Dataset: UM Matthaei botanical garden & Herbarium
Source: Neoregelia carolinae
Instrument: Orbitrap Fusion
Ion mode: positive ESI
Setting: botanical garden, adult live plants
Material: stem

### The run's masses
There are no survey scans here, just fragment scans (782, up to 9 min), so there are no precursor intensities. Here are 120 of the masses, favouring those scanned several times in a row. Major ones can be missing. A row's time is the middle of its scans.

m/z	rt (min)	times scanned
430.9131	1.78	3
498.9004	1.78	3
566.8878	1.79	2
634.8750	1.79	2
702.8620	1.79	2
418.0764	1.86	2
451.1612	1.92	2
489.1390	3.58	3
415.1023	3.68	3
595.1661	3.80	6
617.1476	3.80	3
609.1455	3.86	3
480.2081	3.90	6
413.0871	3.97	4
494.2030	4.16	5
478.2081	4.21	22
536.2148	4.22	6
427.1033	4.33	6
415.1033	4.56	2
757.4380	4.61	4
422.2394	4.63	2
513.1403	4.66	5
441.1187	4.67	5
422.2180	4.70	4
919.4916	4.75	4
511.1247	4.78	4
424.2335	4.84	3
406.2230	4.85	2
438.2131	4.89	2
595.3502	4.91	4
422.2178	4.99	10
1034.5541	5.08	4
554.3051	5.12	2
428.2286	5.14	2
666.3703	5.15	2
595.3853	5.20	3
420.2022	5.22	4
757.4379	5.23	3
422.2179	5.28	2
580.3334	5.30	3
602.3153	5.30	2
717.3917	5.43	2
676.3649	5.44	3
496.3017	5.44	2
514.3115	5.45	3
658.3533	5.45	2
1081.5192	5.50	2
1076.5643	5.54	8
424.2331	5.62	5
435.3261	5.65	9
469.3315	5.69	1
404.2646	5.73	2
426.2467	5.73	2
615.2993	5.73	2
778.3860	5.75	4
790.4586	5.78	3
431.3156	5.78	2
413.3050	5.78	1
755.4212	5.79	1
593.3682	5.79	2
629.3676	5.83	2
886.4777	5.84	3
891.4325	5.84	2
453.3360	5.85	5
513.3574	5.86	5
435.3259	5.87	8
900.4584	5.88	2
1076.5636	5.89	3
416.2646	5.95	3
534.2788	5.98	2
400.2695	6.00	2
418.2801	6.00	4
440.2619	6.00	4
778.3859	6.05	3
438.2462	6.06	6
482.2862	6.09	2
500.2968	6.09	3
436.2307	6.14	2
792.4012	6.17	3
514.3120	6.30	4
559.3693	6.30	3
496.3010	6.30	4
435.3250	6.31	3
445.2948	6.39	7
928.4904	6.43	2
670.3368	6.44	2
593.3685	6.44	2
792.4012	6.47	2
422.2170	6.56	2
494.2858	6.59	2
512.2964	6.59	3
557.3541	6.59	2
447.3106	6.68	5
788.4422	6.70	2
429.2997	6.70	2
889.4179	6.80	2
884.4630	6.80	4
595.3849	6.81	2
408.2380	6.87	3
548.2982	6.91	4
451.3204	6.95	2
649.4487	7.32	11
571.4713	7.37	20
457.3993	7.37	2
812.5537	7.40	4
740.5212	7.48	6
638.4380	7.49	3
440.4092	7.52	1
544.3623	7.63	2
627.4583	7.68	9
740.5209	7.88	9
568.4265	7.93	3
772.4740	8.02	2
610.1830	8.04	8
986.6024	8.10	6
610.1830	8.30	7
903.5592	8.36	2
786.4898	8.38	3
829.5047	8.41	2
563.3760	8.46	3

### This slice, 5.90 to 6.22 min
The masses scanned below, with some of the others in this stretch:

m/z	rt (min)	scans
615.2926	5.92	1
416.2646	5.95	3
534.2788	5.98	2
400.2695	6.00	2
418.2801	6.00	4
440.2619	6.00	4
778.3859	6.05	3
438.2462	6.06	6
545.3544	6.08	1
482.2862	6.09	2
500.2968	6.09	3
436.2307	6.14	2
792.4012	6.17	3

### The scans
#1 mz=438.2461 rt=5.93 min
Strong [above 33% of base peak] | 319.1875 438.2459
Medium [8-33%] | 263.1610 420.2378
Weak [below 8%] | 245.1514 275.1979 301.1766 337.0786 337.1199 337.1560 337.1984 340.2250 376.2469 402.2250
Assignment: Ion C21H37NNaO7+, likely [M+Na]+ of C21H37NO7; structure open. Likely class: Carboxylic acids and derivatives. Another ion of the same compound would help confirm this.
Peaks: 263.1610 C14H24NaO3+; 275.1979 C16H28NaO2+; 301.1766 C17H26NaO3+; 319.1875 C17H28NaO4+; 337.1984 C17H30NaO5+; 376.2469 C20H35NNaO4+ (CH2O3 lost); 420.2378 C21H35NNaO6+ (H2O lost); 438.2459 precursor

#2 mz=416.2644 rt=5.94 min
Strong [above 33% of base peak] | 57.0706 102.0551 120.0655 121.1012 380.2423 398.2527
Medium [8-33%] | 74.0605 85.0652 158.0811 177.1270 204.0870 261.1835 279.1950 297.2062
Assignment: Ion C21H38NO7+, likely [M+H]+ of C21H37NO7; structure open. Likely class: Carboxylic acids and derivatives.
Peaks: 57.0706 C4H9+; 74.0605 C3H8NO+; 85.0652 C5H9O+; 102.0551 C4H8NO2+; 120.0655 C4H10NO3+; 121.1012 C9H13+; 158.0811 C7H12NO3+; 177.1270 C12H17O+; 204.0870 C8H14NO5+; 279.1950 C17H27O3+; 297.2062 C17H29O4+; 380.2423 C21H34NO5+ (2 H2O lost); 398.2527 C21H36NO6+ (H2O lost)

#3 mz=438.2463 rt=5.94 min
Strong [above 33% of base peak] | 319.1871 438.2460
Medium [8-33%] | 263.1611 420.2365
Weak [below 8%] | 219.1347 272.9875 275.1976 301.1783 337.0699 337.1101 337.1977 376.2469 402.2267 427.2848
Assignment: Ion C21H37NNaO7+, likely [M+Na]+ of C21H37NO7; structure open. Another ion of the same compound would help confirm this.
Peaks: 263.1611 C14H24NaO3+; 301.1783 C17H26NaO3+; 319.1871 C17H28NaO4+; 337.1977 C17H30NaO5+; 376.2469 C20H35NNaO4+ (CH2O3 lost); 420.2365 C21H35NNaO6+ (H2O lost); 438.2460 precursor

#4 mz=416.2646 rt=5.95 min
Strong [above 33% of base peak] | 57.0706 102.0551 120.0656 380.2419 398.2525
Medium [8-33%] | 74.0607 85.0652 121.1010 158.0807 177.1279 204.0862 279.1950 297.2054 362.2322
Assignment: Ion C21H38NO7+, likely [M+H]+ of C21H37NO7; structure open.
Peaks: 57.0706 C4H9+; 74.0607 C3H8NO+; 85.0652 C5H9O+; 102.0551 C4H8NO2+; 120.0656 C4H10NO3+; 121.1010 C9H13+; 158.0807 C7H12NO3+; 177.1279 C12H17O+; 204.0862 C8H14NO5+; 279.1950 C17H27O3+; 297.2054 C17H29O4+; 362.2322 C21H32NO4+ (3 H2O lost); 380.2419 C21H34NO5+ (2 H2O lost); 398.2525 C21H36NO6+ (H2O lost)

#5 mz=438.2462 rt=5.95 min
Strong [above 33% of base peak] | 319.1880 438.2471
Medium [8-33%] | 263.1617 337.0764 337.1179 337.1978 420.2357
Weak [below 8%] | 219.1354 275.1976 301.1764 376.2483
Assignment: Ion C21H37NNaO7+, likely [M+Na]+ of C21H37NO7; structure open. Another ion of the same compound would help confirm this.
Peaks: 219.1354 C12H20NaO2+; 263.1617 C14H24NaO3+; 275.1976 C16H28NaO2+; 301.1764 C17H26NaO3+; 319.1880 C17H28NaO4+; 337.1978 C17H30NaO5+; 420.2357 C21H35NNaO6+ (H2O lost); 438.2471 precursor

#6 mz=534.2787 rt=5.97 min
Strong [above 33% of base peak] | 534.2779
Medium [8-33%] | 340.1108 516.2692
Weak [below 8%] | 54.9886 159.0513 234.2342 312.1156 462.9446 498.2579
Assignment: Neutral losses: H2O to 516.2692, 2 H2O to 498.2579. Ranked ion formulas (unconfirmed): C31H40N3O3S+, score 0.40. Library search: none.

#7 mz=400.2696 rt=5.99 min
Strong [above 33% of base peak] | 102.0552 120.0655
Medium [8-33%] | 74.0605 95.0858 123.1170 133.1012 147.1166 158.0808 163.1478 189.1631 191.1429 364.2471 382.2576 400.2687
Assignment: Ion formula C21H38NO6+; adduct and structure open.
Peaks: 74.0605 C3H8NO+; 95.0858 C7H11+; 102.0552 C4H8NO2+; 120.0655 C4H10NO3+; 123.1170 C9H15+; 133.1012 C10H13+; 147.1166 C11H15+; 158.0808 C7H12NO3+; 163.1478 C12H19+; 189.1631 C14H21+; 191.1429 C13H19O+; 364.2471 C21H34NO4+ (2 H2O lost); 382.2576 C21H36NO5+ (H2O lost); 400.2687 precursor

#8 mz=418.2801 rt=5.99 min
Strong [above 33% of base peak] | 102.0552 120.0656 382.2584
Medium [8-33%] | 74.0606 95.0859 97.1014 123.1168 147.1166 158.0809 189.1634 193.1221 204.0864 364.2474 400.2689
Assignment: Ion C21H40NO7+, likely [M+H]+ of C21H39NO7; structure open.
Peaks: 74.0606 C3H8NO+; 95.0859 C7H11+; 97.1014 C7H13+; 102.0552 C4H8NO2+; 120.0656 C4H10NO3+; 123.1168 C9H15+; 147.1166 C11H15+; 158.0809 C7H12NO3+; 189.1634 C14H21+; 193.1221 C12H17O2+; 204.0864 C8H14NO5+; 364.2474 C21H34NO4+ (3 H2O lost); 382.2584 C21H36NO5+ (2 H2O lost); 400.2689 C21H38NO6+ (H2O lost)

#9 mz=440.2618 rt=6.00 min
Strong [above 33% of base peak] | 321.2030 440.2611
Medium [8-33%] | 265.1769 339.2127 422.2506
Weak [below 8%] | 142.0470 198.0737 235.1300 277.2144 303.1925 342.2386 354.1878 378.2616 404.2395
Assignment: Appears at about the same time as scan 8, and the two masses fit one molecule, C21H39NO7, as [M+H]+ there and [M+Na]+ here. The ion is then C21H39NNaO7+.
Peaks: 265.1769 C14H26NaO3+; 303.1925 C17H28NaO3+; 321.2030 C17H30NaO4+; 339.2127 C17H32NaO5+; 378.2616 C20H37NNaO4+ (CH2O3 lost); 422.2506 C21H37NNaO6+ (H2O lost); 440.2611 precursor

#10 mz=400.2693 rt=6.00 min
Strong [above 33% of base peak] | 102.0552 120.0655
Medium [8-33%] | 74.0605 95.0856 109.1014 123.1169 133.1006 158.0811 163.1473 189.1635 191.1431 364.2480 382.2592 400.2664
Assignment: Appears at about the same time as scan 8, and the two masses fit one molecule, C21H39NO7, as [M+H]+ there and [M+H-H2O]+ here. That would make the ion C21H38NO6+.
Peaks: 74.0605 C3H8NO+; 95.0856 C7H11+; 102.0552 C4H8NO2+; 109.1014 C8H13+; 120.0655 C4H10NO3+; 123.1169 C9H15+; 133.1006 C10H13+; 158.0811 C7H12NO3+; 189.1635 C14H21+; 191.1431 C13H19O+; 364.2480 C21H34NO4+ (2 H2O lost); 382.2592 C21H36NO5+ (H2O lost); 400.2664 precursor

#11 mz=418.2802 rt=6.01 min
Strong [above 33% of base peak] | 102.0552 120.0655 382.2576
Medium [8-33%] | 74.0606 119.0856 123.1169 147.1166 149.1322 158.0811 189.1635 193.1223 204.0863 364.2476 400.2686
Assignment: Ion C21H40NO7+, likely [M+H]+ of C21H39NO7; structure open.
Peaks: 74.0606 C3H8NO+; 102.0552 C4H8NO2+; 119.0856 C9H11+; 120.0655 C4H10NO3+; 123.1169 C9H15+; 147.1166 C11H15+; 149.1322 C11H17+; 158.0811 C7H12NO3+; 189.1635 C14H21+; 193.1223 C12H17O2+; 204.0863 C8H14NO5+; 364.2476 C21H34NO4+ (3 H2O lost); 382.2576 C21H36NO5+ (2 H2O lost); 400.2686 C21H38NO6+ (H2O lost)

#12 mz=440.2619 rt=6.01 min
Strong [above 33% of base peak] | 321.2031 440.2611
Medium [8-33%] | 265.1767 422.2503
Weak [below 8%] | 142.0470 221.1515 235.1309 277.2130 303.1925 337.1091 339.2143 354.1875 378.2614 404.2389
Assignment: Comes out with scan 8, and together they fit one molecule, C21H39NO7, as [M+H]+ there and [M+Na]+ here. That would make the ion C21H39NNaO7+.
Peaks: 142.0470 C4H9NNaO3+; 265.1767 C14H26NaO3+; 303.1925 C17H28NaO3+; 321.2031 C17H30NaO4+; 339.2143 C17H32NaO5+; 378.2614 C20H37NNaO4+ (CH2O3 lost); 422.2503 C21H37NNaO6+ (H2O lost); 440.2611 precursor

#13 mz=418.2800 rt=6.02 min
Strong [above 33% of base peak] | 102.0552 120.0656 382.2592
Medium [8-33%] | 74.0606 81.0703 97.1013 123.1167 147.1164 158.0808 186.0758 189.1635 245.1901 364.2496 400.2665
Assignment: Ion C21H40NO7+, likely [M+H]+ of C21H39NO7; structure open.
Peaks: 74.0606 C3H8NO+; 81.0703 C6H9+; 97.1013 C7H13+; 102.0552 C4H8NO2+; 120.0656 C4H10NO3+; 123.1167 C9H15+; 147.1164 C11H15+; 158.0808 C7H12NO3+; 186.0758 C8H12NO4+; 189.1635 C14H21+; 364.2496 C21H34NO4+ (3 H2O lost); 382.2592 C21H36NO5+ (2 H2O lost)

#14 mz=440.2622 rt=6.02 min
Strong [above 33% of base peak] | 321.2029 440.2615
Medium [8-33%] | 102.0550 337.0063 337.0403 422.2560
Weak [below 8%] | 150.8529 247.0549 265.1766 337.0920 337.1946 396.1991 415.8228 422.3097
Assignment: Appears at about the same time as scan 8, and together they fit one molecule, C21H39NO7, as [M+H]+ there and [M+Na]+ here. That would make the ion C21H39NNaO7+.
Peaks: 102.0550 C4H8NO2+; 265.1766 C14H26NaO3+; 321.2029 C17H30NaO4+; 396.1991 C18H31NNaO7+ (C3H8 lost); 440.2615 precursor

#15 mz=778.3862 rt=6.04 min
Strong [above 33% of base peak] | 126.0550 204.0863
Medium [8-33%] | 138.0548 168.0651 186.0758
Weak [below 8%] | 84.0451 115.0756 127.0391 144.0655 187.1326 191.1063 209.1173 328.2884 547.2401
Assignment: Tentative composition C36H60NO17+.
Peaks: 84.0451 C4H6NO+; 126.0550 C6H8NO2+; 138.0548 C7H8NO2+; 168.0651 C8H10NO3+; 186.0758 C8H12NO4+; 204.0863 C8H14NO5+

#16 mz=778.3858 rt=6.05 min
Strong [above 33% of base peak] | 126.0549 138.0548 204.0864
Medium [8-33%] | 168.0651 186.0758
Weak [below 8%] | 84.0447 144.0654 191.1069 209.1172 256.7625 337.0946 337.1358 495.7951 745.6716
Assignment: Tentative composition C36H60NO17+.
Peaks: 84.0447 C4H6NO+; 126.0549 C6H8NO2+; 138.0548 C7H8NO2+; 144.0654 C6H10NO3+; 168.0651 C8H10NO3+; 186.0758 C8H12NO4+; 204.0864 C8H14NO5+; 209.1172 C12H17O3+

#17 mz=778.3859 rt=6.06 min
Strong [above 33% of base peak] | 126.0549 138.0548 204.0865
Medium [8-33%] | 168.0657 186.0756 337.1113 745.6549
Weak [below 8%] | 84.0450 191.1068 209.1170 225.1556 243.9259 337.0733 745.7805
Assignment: Tentative composition C36H60NO17+.
Peaks: 84.0450 C4H6NO+; 126.0549 C6H8NO2+; 138.0548 C7H8NO2+; 168.0657 C8H10NO3+; 186.0756 C8H12NO4+; 191.1068 C12H15O2+; 204.0865 C8H14NO5+; 209.1170 C12H17O3+; 337.1113 C23H15NO2+•

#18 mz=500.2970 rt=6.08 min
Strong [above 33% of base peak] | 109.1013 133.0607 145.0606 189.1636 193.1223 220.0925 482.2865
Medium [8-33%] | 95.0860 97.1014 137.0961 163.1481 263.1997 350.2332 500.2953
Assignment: Ion C24H42N3O8+, likely [M+H]+ of C24H41N3O8; structure open.
Peaks: 95.0860 C7H11+; 97.1014 C7H13+; 109.1013 C8H13+; 133.0607 C4H9N2O3+; 137.0961 C9H13O+; 145.0606 C5H9N2O3+; 163.1481 C12H19+; 189.1636 C14H21+; 193.1223 C12H17O2+; 220.0925 C7H14N3O5+; 350.2332 C20H32NO4+; 482.2865 C24H40N3O7+ (H2O lost); 500.2953 precursor

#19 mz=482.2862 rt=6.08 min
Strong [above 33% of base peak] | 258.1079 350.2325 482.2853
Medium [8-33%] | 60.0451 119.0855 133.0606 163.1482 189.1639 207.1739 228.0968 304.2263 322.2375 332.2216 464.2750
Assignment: Appears at about the same time as scan 18, and the two masses fit one molecule, C24H41N3O8, as [M+H]+ there and [M+H-H2O]+ here. So this ion is probably C24H40N3O7+.
Peaks: 60.0451 C2H6NO+; 119.0855 C9H11+; 133.0606 C4H9N2O3+; 163.1482 C12H19+; 189.1639 C14H21+; 207.1739 C14H23O+; 258.1079 C10H16N3O5+; 304.2263 C19H30NO2+; 322.2375 C19H32NO3+; 332.2216 C20H30NO3+; 350.2325 C20H32NO4+; 464.2750 C24H38N3O6+ (H2O lost); 482.2853 precursor

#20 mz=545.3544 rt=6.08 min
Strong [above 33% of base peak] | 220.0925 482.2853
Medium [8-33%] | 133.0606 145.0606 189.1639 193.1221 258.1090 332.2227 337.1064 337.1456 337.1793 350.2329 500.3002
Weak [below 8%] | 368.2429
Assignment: By mass alone: 145.0606 C5H9N2O3+. Formula: undetermined. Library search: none.

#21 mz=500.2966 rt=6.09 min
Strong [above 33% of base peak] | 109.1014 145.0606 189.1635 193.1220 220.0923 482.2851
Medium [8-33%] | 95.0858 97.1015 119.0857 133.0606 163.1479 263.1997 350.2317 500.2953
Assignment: Ion C24H42N3O8+, likely [M+H]+ of C24H41N3O8; structure open.
Peaks: 95.0858 C7H11+; 97.1015 C7H13+; 109.1014 C8H13+; 119.0857 C9H11+; 133.0606 C4H9N2O3+; 145.0606 C5H9N2O3+; 163.1479 C12H19+; 189.1635 C14H21+; 193.1220 C12H17O2+; 220.0923 C7H14N3O5+; 350.2317 C20H32NO4+; 482.2851 C24H40N3O7+ (H2O lost); 500.2953 precursor

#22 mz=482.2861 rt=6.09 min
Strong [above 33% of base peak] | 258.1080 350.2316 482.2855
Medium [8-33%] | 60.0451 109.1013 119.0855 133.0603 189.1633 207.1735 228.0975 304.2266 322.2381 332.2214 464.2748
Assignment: Elutes with scan 18, and the two masses fit one molecule, C24H41N3O8, as [M+H]+ there and [M+H-H2O]+ here. The ion is then C24H40N3O7+.
Peaks: 60.0451 C2H6NO+; 109.1013 C8H13+; 119.0855 C9H11+; 133.0603 C4H9N2O3+; 189.1633 C14H21+; 228.0975 C9H14N3O4+; 258.1080 C10H16N3O5+; 304.2266 C19H30NO2+; 322.2381 C19H32NO3+; 332.2214 C20H30NO3+; 350.2316 C20H32NO4+; 464.2748 C24H38N3O6+ (H2O lost); 482.2855 precursor

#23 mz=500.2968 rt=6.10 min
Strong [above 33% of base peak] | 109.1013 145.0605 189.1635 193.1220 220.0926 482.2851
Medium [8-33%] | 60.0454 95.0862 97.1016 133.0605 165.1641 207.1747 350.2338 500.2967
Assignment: Ion C24H42N3O8+, likely [M+H]+ of C24H41N3O8; structure open.
Peaks: 60.0454 C2H6NO+; 95.0862 C7H11+; 97.1016 C7H13+; 109.1013 C8H13+; 133.0605 C4H9N2O3+; 145.0605 C5H9N2O3+; 165.1641 C12H21+; 189.1635 C14H21+; 193.1220 C12H17O2+; 207.1747 C14H23O+; 220.0926 C7H14N3O5+; 350.2338 C20H32NO4+; 482.2851 C24H40N3O7+ (H2O lost); 500.2967 precursor

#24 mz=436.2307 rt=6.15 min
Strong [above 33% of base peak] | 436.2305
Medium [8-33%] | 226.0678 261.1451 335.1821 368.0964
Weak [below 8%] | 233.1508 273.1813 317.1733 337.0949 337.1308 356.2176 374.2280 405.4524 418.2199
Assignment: Neutral losses: H2O to 418.2199, C8H13NO5 to 233.1508. Ranked ion formulas (unconfirmed): C21H35NNaO7+, score 0.88. The first would be C21H35NO7 as [M+Na]+. Assuming C21H35NNaO7+: assigned ions: 418.2199 C21H33NNaO6+, 335.1821 C17H28NaO5+, 317.1733 C17H26NaO4+, 261.1451 C14H22NaO3+, 233.1508 C13H22NaO2+, 226.0678 C8H13NNaO5+. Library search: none.

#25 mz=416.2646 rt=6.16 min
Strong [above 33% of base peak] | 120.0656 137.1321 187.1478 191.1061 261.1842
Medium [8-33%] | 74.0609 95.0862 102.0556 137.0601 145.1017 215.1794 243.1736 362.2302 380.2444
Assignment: Ion C21H38NO7+, likely [M+H]+ of C21H37NO7; structure open. Another ion of the same compound would help confirm this.
Peaks: 74.0609 C3H8NO+; 95.0862 C7H11+; 102.0556 C4H8NO2+; 120.0656 C4H10NO3+; 137.0601 C8H9O2+; 137.1321 C10H17+; 145.1017 C11H13+; 187.1478 C14H19+; 191.1061 C12H15O2+; 215.1794 C16H23+; 380.2444 C21H34NO5+ (2 H2O lost)

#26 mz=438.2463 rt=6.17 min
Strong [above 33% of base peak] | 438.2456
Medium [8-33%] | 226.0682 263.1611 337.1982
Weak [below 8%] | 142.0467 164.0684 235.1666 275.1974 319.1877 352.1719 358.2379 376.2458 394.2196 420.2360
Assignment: Ion C21H37NNaO7+, likely [M+Na]+ of C21H37NO7; structure open.
Peaks: 142.0467 C4H9NNaO3+; 164.0684 C7H11NNaO2+; 226.0682 C8H13NNaO5+; 235.1666 C13H24NaO2+; 263.1611 C14H24NaO3+; 275.1974 C16H28NaO2+; 319.1877 C17H28NaO4+; 337.1982 C17H30NaO5+; 352.1719 C16H27NNaO6+ (C5H10O lost); 376.2458 C20H35NNaO4+ (CH2O3 lost); 394.2196 C19H33NNaO6+ (C2H4O lost); 420.2360 C21H35NNaO6+ (H2O lost); 438.2456 precursor

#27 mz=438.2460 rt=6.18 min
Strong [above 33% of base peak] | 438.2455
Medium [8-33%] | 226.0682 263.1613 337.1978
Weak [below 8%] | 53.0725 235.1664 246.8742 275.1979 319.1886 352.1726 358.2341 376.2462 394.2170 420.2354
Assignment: Ion C21H37NNaO7+, likely [M+Na]+ of C21H37NO7; structure open.
Peaks: 226.0682 C8H13NNaO5+; 235.1664 C13H24NaO2+; 263.1613 C14H24NaO3+; 275.1979 C16H28NaO2+; 319.1886 C17H28NaO4+; 337.1978 C17H30NaO5+; 352.1726 C16H27NNaO6+ (C5H10O lost); 358.2341 C20H33NNaO3+ (CH4O4 lost); 376.2462 C20H35NNaO4+ (CH2O3 lost); 420.2354 C21H35NNaO6+ (H2O lost); 438.2455 precursor

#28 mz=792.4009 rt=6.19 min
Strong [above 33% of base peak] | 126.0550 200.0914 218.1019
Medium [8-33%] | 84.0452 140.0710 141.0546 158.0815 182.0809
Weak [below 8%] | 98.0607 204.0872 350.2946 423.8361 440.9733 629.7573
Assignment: By mass alone: 158.0815 C7H12NO3+, 140.0710 C7H10NO2+, 84.0452 C4H6NO+. Formula: undetermined. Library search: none.

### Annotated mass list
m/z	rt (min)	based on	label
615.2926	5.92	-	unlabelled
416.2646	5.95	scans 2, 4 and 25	probably C21H37NO7 [M+H]+
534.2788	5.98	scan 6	unlabelled
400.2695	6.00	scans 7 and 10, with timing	probably [M+H-H2O]+ of the molecule that gives 418.2801 (C21H39NO7)
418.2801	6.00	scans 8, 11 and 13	probably C21H39NO7 [M+H]+
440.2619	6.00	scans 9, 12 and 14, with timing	probably [M+Na]+ of the molecule that gives 418.2801 (C21H39NO7)
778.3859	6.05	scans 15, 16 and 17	tentatively C36H60NO17+
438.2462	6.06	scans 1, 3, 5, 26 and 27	probably C21H37NO7 [M+Na]+
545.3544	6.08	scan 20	unlabelled
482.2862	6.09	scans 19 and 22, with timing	probably [M+H-H2O]+ of the molecule that gives 500.2968 (C24H41N3O8)
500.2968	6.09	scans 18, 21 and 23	probably C24H41N3O8 [M+H]+
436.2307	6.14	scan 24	unlabelled
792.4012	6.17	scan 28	unlabelled

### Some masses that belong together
- At 6.00 min, 3 masses probably come from one molecule, C21H39NO7: 418.2801 [M+H]+, 440.2619 [M+Na]+ and 400.2695 [M+H-H2O]+.
- At 6.09 min, 2 masses probably come from one molecule, C24H41N3O8: 500.2968 [M+H]+ and 482.2862 [M+H-H2O]+.